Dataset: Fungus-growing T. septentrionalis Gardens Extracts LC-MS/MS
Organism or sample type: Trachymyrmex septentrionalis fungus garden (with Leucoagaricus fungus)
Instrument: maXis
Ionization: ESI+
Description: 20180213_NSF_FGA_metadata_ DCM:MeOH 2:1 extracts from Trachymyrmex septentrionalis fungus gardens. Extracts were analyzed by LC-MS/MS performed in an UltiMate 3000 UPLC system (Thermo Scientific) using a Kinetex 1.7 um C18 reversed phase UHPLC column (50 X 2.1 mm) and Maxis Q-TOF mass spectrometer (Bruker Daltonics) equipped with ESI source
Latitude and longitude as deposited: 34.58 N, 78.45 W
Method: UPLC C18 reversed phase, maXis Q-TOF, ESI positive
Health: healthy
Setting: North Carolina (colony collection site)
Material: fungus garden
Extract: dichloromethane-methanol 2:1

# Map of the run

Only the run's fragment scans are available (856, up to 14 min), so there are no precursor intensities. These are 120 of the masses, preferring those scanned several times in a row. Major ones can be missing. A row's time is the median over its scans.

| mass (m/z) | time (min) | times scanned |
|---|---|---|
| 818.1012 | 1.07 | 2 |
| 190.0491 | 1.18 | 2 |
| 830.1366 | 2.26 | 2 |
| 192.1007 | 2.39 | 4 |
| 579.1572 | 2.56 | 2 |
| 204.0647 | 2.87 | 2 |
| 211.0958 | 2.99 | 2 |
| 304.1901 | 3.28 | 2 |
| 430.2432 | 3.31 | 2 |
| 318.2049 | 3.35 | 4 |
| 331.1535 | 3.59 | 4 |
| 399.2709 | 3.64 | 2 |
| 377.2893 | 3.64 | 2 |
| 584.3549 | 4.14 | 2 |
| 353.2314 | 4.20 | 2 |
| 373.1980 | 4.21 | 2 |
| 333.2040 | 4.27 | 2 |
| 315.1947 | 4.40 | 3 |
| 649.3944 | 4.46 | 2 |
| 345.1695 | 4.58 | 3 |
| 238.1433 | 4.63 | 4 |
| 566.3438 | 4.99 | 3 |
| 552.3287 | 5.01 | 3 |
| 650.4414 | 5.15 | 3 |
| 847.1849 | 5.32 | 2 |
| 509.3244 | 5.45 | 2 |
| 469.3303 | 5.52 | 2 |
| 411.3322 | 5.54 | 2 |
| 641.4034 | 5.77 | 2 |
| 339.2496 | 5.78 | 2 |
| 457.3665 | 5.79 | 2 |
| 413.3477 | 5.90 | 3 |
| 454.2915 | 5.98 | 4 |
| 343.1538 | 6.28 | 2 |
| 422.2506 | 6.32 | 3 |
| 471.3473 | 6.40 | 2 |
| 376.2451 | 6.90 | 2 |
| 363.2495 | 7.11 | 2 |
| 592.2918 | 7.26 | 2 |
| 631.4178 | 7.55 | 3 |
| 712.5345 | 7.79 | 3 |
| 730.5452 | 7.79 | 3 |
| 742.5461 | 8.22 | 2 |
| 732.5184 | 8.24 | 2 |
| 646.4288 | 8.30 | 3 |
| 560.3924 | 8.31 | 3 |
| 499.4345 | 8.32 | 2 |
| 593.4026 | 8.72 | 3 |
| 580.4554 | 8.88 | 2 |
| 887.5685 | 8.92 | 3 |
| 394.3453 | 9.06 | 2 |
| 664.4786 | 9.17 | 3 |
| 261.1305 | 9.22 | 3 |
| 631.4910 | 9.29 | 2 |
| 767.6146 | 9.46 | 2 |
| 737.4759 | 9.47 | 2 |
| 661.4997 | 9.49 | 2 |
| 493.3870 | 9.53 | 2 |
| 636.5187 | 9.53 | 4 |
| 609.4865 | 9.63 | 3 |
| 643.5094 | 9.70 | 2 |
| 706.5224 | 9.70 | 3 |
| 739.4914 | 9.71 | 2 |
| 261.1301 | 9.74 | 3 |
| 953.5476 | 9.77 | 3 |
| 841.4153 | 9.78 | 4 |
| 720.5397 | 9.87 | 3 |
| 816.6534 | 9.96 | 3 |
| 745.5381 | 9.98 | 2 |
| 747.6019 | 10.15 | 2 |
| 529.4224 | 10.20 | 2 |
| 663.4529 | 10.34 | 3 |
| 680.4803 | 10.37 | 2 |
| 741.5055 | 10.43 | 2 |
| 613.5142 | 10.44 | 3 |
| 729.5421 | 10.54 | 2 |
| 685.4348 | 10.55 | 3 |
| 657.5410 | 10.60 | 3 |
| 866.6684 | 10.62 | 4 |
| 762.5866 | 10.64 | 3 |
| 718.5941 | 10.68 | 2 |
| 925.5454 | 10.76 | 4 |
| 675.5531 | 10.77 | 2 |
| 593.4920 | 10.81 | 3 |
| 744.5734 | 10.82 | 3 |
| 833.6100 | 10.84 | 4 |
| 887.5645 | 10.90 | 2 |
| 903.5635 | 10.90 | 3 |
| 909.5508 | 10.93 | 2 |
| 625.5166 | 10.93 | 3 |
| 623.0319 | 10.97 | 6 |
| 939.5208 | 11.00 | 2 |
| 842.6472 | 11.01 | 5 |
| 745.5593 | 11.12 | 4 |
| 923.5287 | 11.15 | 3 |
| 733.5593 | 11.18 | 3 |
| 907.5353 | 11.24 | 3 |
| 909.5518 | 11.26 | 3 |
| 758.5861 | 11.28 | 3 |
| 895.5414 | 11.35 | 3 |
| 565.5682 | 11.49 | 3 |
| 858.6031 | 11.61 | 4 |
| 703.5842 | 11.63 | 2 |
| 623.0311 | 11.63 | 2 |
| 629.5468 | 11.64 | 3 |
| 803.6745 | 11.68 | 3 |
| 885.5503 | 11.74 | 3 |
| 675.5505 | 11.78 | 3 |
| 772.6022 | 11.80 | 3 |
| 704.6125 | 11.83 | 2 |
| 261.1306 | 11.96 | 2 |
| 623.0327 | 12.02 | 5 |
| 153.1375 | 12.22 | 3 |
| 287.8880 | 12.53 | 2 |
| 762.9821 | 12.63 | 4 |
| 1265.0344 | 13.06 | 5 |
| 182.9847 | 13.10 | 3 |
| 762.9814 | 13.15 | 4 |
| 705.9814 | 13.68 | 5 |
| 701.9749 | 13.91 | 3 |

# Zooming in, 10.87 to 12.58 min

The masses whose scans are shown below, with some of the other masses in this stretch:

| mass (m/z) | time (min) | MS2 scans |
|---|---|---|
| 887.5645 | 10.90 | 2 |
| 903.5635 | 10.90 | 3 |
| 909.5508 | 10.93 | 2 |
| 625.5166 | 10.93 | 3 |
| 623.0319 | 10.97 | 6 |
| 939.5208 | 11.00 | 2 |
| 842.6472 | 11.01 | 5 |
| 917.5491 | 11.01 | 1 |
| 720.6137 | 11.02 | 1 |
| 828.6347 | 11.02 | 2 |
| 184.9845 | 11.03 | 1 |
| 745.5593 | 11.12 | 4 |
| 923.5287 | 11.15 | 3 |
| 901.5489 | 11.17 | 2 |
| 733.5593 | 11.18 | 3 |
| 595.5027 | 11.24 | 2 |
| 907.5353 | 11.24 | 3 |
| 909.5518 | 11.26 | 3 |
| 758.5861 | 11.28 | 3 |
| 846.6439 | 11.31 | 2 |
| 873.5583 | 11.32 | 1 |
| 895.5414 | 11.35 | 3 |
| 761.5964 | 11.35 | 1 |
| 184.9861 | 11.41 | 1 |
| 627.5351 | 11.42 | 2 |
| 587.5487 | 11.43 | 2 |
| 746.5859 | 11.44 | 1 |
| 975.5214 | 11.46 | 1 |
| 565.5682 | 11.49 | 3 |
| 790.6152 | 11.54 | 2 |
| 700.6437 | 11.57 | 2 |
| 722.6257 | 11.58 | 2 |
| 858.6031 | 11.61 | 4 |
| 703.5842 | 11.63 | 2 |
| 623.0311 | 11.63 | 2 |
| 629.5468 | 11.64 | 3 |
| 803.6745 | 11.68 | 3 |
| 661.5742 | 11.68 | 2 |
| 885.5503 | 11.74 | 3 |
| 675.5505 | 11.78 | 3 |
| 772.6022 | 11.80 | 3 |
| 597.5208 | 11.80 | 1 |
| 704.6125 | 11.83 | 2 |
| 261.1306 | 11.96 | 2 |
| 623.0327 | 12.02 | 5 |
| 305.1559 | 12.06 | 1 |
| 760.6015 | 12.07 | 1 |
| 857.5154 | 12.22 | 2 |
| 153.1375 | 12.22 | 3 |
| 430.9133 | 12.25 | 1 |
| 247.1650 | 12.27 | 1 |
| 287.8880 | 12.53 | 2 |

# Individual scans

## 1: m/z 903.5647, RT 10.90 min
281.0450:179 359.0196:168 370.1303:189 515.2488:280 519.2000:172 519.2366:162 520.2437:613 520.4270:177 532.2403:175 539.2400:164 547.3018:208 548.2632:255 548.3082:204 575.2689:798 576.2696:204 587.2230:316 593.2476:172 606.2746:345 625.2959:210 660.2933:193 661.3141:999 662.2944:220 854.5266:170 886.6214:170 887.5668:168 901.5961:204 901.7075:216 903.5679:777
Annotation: Tentative composition C55H75N4O7+. This spectrum alone may not be enough to confirm it.

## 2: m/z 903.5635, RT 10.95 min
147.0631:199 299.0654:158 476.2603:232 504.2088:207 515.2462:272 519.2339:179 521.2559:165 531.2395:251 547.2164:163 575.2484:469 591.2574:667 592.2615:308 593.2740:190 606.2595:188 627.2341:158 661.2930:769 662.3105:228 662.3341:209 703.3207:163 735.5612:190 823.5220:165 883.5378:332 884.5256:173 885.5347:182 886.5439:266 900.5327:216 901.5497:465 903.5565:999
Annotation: Tentative composition C55H75N4O7+. This spectrum alone may not be enough to confirm it.

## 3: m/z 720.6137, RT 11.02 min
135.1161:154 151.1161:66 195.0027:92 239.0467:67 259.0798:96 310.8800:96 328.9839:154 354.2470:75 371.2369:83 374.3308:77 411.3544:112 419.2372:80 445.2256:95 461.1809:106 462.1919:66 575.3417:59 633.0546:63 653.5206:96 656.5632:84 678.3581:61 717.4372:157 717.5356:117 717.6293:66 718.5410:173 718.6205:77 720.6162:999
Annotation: Assigned product ions: 656.5632 C42H74NO4+, 135.1161 C10H15+. Tentative composition C44H82NO6+.

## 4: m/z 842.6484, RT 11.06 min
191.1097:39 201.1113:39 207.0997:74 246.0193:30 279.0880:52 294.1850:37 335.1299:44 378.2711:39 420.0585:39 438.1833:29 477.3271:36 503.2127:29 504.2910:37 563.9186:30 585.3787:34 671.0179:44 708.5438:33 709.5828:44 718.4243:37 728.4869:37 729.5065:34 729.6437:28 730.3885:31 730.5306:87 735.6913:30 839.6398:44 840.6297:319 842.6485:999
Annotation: Assigned ions: 730.5306 C43H72NO8+, 709.5828 C46H77O5+, 279.0880 C14H15O6+. Tentative composition C51H88NO8+.

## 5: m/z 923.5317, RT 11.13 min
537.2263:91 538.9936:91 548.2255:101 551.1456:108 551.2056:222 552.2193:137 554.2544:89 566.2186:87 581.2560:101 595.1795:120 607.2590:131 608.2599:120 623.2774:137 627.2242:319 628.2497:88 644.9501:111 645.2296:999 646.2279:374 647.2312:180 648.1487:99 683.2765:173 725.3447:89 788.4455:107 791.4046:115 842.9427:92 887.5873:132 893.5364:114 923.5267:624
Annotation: Tentative composition C55H72N4NaO7+. This ion alone may not settle the call.

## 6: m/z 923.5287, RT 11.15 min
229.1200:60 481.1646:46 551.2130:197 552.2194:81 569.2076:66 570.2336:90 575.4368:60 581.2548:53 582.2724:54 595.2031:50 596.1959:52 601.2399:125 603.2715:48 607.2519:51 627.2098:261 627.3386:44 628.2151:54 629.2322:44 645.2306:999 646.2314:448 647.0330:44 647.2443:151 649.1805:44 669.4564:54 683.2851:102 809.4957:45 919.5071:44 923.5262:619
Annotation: Peaks explained: 683.2851 C39H40N4NaO6+, 647.2443 C35H36N4NaO7+, 629.2322 C38H33N2O7+, 627.2098 C36H32N2NaO7+, 601.2399 C34H34N4NaO5+, 551.2130 C31H32N2NaO6+. Tentative composition C55H72N4NaO7+.

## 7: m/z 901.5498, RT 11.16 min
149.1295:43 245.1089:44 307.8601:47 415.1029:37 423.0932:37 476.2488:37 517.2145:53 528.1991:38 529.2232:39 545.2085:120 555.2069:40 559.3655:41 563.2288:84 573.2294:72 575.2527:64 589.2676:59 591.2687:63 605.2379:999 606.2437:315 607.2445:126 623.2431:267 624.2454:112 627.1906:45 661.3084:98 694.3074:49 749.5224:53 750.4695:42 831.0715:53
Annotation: Peaks explained: 605.2379 C35H33N4O6+, 563.2288 C33H31N4O5+, 545.2085 C34H29N2O5+. Tentative composition C55H73N4O7+.
Possible structures for C55H72N4O7 [M+H]+ (probability): 0.19 C=Cc1c(C)c2cc3nc(c4c5[nH]c(cc6nc(cc1[nH]2)C(C=O)=C6CC)c(C)c5C(=O)C4(O)C(=O)OC)C(CCC(=O)OCC=C(C)CCCC(C)CCCC(C)CCCC(C)C)C3C; 0.03 C=CC1=C(C)C2=NC1=CC1=NC(=C(CC)C1=CO)C=c1[nH]c3c(c1C)C(=O)C(O)(C(=O)OC)C=3C1=NC(=C2)C(C)C1CCC(=O)OCC=C(C)CCCC(C)CCCC(C)CCCC(C)C; 0.78 something else

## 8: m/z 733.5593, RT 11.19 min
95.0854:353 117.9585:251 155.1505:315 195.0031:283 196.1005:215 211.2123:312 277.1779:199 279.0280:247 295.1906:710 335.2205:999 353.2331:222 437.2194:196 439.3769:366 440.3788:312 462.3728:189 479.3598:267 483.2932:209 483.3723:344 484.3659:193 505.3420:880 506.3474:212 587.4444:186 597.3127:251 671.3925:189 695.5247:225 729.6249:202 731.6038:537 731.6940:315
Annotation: Tentative composition C44H77O8+.

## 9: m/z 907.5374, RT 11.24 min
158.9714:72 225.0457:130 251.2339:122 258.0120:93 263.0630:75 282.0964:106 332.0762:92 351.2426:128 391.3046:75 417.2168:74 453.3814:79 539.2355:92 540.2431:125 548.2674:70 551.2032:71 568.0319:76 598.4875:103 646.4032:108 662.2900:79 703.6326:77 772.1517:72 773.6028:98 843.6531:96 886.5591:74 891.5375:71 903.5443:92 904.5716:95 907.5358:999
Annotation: Tentative composition C55H72N4NaO6+. This scan alone may not settle the call.
Possible structures for C55H72N4O6 [M+Na]+ (probability): 0.15 Pheophytin-b, C=Cc1c(C)c2cc3nc(c4c5[nH]c(cc6nc(cc1[nH]2)C(C=O)=C6CC)c(C)c5C(=O)C4C(=O)OC)C(CCC(=O)OCC=C(C)CCCC(C)CCCC(C)CCCC(C)C)C3C; 0.03 C=CC1=C(C)C2=NC1=CC1=NC(=CC3=NC4=C(C5=NC(=C2)C(C)C5CC(O)C(=O)OCC=C(C)CCCC(C)CCCC(C)CCCC(C)C)C(C(=O)OC)C(=O)C4=C3C)C(CC)=C1C; 0.82 something else

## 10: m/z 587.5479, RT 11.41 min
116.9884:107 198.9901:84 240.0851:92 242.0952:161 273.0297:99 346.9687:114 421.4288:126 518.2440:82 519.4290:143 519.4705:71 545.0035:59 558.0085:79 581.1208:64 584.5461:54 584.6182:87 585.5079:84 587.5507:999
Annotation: Tentative composition C36H72N2NaO2+. This ion alone may not settle the call.

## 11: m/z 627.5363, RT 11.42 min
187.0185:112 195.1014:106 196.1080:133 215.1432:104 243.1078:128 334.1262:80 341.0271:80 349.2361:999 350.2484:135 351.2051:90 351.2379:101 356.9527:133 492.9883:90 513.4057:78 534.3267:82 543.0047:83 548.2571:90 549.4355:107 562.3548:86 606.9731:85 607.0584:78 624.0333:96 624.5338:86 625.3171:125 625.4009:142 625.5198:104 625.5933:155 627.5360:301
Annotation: Ranked ion formulas (unconfirmed): C41H71O4+, score 0.10.

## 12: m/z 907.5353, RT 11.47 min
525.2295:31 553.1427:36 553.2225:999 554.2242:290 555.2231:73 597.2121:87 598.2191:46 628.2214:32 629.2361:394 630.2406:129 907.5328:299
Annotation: Tentative composition C55H72N4NaO6+.
Possible structures for C55H72N4O6 [M+Na]+ (probability): 0.12 Pheophytin-b, C=Cc1c(C)c2cc3nc(c4c5[nH]c(cc6nc(cc1[nH]2)C(C=O)=C6CC)c(C)c5C(=O)C4C(=O)OC)C(CCC(=O)OCC=C(C)CCCC(C)CCCC(C)CCCC(C)C)C3C; 0.88 something else

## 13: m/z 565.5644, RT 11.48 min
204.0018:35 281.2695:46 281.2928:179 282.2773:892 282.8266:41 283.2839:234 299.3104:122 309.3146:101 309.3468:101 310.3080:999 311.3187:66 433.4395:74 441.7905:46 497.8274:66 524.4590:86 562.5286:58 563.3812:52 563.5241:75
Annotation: Composition C36H73N2O2+; not identified further. This scan alone may not settle the call.

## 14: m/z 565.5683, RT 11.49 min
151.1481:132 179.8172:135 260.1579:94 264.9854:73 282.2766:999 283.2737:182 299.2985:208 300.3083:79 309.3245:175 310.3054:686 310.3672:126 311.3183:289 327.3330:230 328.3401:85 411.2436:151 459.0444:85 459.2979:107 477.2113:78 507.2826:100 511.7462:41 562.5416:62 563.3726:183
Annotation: Composition C36H73N2O2+; not identified further. This scan alone may not settle the call. Some main peaks are unassigned, so the spectrum may be mixed.

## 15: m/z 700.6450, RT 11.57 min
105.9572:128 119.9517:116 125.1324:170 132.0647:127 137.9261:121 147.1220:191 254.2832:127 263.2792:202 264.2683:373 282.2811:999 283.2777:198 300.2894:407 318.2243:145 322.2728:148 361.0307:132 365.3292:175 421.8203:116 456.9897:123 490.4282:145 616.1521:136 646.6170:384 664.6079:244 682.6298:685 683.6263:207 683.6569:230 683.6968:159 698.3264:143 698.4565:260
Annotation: Assigned ions: 682.6298 C42H84NO5+, 646.6170 C42H80NO3+, 300.2894 C18H38NO2+, 282.2811 C18H36NO+, 264.2683 C18H34N+, 125.1324 C9H17+. Composition C42H86NO6+; not identified further.

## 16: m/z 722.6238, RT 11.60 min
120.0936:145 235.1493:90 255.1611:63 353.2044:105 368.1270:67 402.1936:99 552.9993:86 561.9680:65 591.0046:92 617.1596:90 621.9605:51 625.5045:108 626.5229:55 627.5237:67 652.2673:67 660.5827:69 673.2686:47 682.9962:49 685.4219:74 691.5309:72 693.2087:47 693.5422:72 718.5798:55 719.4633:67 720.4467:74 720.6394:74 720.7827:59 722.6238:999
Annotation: Tentative composition C42H85NNaO6+. This ion alone may not settle the call.

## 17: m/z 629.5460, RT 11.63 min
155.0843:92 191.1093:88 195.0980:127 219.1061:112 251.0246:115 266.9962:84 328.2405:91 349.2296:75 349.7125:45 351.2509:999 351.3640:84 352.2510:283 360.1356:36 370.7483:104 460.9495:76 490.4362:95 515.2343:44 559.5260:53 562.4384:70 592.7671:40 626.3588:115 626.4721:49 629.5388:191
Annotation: Ranked ion formulas (unconfirmed): C36H73N2O6+, score 0.11.

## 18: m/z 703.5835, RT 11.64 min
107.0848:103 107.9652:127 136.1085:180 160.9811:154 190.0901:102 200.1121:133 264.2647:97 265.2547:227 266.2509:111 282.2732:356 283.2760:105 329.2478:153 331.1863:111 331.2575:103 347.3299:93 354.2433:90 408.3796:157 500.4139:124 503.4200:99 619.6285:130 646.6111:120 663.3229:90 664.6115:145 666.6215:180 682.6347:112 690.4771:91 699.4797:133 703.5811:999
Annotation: Fragments: 331.1863 C15H27N2O6+, 329.2478 C22H33O2+, 265.2547 C18H33O+, 107.0848 C8H11+. Tentative composition C39H79N2O8+.

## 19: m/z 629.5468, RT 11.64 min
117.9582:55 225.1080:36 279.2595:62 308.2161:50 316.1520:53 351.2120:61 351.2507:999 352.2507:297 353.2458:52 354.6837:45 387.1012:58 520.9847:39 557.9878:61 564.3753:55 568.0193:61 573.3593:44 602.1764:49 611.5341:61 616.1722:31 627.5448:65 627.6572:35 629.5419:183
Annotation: Ranked ion formulas (unconfirmed): C36H73N2O6+, score 0.27.

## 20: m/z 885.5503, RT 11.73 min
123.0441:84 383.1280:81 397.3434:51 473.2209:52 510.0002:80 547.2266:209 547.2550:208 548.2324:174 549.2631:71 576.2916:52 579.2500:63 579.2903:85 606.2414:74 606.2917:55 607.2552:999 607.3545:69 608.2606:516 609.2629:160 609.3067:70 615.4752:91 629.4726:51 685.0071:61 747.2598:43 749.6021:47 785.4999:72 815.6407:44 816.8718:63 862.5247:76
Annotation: Peaks explained: 607.2552 C35H35N4O6+, 547.2266 C34H31N2O5+. Tentative composition C55H73N4O6+.
Possible structures for C55H72N4O6 [M+H]+ (probability): 0.19 Pheophytin-b, C=Cc1c(C)c2cc3nc(c4c5[nH]c(cc6nc(cc1[nH]2)C(C=O)=C6CC)c(C)c5C(=O)C4C(=O)OC)C(CCC(=O)OCC=C(C)CCCC(C)CCCC(C)CCCC(C)C)C3C; 0.10 C=CC1=C(C)c2cc3[nH]c(c4c5nc(cc6[nH]c(cc1n2)c(C=O)c6CC)C(C)=C5C(=O)C4C(=O)OC)C(CCC(=O)OCC=C(C)CCCC(C)CCCC(C)CCCC(C)C)C3C; 0.04 CCC1=C(C)c2cc3[nH]c(cc4nc(c5c6[nH]c(cc1n2)c(C)c6C(O)=C5C(=O)OC)C(CCC(=O)OCC=C(C)CCCC(C)CCCC(C)CCCC(C)C)=C4C)c(C)c3C(C)=O; 0.04 CCC1=C(C)c2cc3[nH]c(cc4nc(c5c6[nH]c(cc1n2)c(C)c6C(=O)C=5C(=O)OC)C(CCC(=O)OCC=C(C)CCCC(C)CCCC(C)CCCC(C)C)=C4C)c(C)c3=C(C)O; 0.04 C=CC1=C(C)c2cc3[nH]c(c4c5[nH]c(cc6nc(cc1n2)C(C=O)=C6CC)c(C)c5C(O)=C4C(=O)OC)C(CCC(=O)OCC=C(C)CCCC(C)CCCC(C)CCCC(C)C)C3C; 0.59 something else

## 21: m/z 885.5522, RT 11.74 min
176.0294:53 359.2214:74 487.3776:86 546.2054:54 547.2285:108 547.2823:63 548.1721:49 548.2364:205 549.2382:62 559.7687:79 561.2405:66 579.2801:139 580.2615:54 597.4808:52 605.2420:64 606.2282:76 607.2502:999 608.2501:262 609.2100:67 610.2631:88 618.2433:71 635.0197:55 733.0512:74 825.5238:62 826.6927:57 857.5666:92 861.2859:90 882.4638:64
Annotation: Tentative composition C55H73N4O6+. This scan alone may not settle the call.

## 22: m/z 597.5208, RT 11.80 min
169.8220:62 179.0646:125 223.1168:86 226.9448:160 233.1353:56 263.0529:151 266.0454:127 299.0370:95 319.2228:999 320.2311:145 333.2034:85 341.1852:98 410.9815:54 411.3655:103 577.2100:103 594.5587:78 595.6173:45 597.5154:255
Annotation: C35H69N2O5+; most likely C35H68N2O5 as [M+H]+. No structure assigned. This scan alone may not settle the call.
Possible structures for C35H68N2O5 [M+H]+ (probability): 0.13 CCCCCCCCCCCCCC(=O)OC(CCCCCCCCCCCCC)CC(=O)NC(CCCN)C(=O)O (in silico); 0.87 something else

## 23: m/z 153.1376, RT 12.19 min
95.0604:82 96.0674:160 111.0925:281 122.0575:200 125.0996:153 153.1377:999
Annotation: Assigned ions: 111.0925 C6H11N2+, 95.0604 C5H7N2+. Composition C9H17N2+; not identified further.

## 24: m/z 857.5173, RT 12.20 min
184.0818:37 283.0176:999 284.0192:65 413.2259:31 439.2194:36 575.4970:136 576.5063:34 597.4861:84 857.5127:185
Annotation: C43H79NaO13P+; most likely C43H79O13P as [M+Na]+. No structure assigned. Likely class: Glycerophospholipids.

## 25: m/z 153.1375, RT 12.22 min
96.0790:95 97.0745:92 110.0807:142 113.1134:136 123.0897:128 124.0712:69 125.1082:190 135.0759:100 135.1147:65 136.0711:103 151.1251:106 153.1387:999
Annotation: Tentative composition C9H17N2+. This scan alone may not settle the call.

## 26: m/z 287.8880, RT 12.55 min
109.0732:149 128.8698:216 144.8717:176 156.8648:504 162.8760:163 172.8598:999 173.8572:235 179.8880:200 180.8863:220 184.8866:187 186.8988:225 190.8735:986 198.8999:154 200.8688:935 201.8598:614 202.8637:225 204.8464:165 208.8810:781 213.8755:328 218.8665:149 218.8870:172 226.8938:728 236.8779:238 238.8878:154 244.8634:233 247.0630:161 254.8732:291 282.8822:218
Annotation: Tentative composition C4H5Cl2KNO5S+. This scan alone may not settle the call. Some main peaks are unassigned, so the spectrum may be mixed.

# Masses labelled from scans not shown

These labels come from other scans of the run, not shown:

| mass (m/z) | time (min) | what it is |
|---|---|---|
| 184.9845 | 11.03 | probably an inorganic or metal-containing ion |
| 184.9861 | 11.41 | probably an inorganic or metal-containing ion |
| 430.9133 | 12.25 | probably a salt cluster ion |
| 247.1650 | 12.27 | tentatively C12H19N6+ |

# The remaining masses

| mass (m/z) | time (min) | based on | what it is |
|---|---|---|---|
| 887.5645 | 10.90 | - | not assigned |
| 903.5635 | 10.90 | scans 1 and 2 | tentatively C55H75N4O7+ |
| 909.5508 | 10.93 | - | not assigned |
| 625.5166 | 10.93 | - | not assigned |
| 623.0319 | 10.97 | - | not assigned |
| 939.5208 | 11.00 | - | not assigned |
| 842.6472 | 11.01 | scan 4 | tentatively C51H88NO8+ |
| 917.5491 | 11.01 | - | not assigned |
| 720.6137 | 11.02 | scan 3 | tentatively C44H82NO6+ |
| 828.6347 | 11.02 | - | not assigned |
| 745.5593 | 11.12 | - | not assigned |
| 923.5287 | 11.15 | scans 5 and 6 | tentatively C55H72N4NaO7+ |
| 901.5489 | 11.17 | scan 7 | tentatively C55H73N4O7+ |
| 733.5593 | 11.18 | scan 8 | tentatively C44H77O8+ |
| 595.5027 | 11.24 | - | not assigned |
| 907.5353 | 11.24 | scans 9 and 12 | tentatively C55H72N4NaO6+ |
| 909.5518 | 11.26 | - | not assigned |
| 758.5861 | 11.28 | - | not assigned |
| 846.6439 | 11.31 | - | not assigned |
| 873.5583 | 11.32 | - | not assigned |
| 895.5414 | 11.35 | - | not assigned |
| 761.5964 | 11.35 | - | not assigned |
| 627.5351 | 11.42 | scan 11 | not assigned |
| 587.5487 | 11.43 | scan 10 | tentatively C36H72N2NaO2+ |
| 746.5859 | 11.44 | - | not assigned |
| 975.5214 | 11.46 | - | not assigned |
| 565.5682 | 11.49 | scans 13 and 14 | probably C36H73N2O2+ |
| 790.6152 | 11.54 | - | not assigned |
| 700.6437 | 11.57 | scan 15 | probably C42H86NO6+ |
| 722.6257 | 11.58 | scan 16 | tentatively C42H85NNaO6+ |
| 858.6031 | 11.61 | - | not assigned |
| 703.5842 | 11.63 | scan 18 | tentatively C39H79N2O8+ |
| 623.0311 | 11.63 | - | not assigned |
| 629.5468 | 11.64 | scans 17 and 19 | not assigned |
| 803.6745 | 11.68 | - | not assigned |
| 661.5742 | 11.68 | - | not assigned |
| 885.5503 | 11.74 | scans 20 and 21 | tentatively C55H73N4O6+ |
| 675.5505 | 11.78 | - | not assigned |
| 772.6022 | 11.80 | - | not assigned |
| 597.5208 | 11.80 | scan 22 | probably C35H68N2O5 [M+H]+ |
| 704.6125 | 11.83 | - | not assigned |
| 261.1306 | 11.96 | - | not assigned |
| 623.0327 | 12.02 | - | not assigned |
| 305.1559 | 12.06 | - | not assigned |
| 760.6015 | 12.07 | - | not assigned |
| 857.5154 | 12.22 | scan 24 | probably C43H79O13P [M+Na]+ |
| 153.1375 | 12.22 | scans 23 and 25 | C9H17N2+ |
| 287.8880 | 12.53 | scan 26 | tentatively C4H5Cl2KNO5S+ (the spectrum may be mixed) |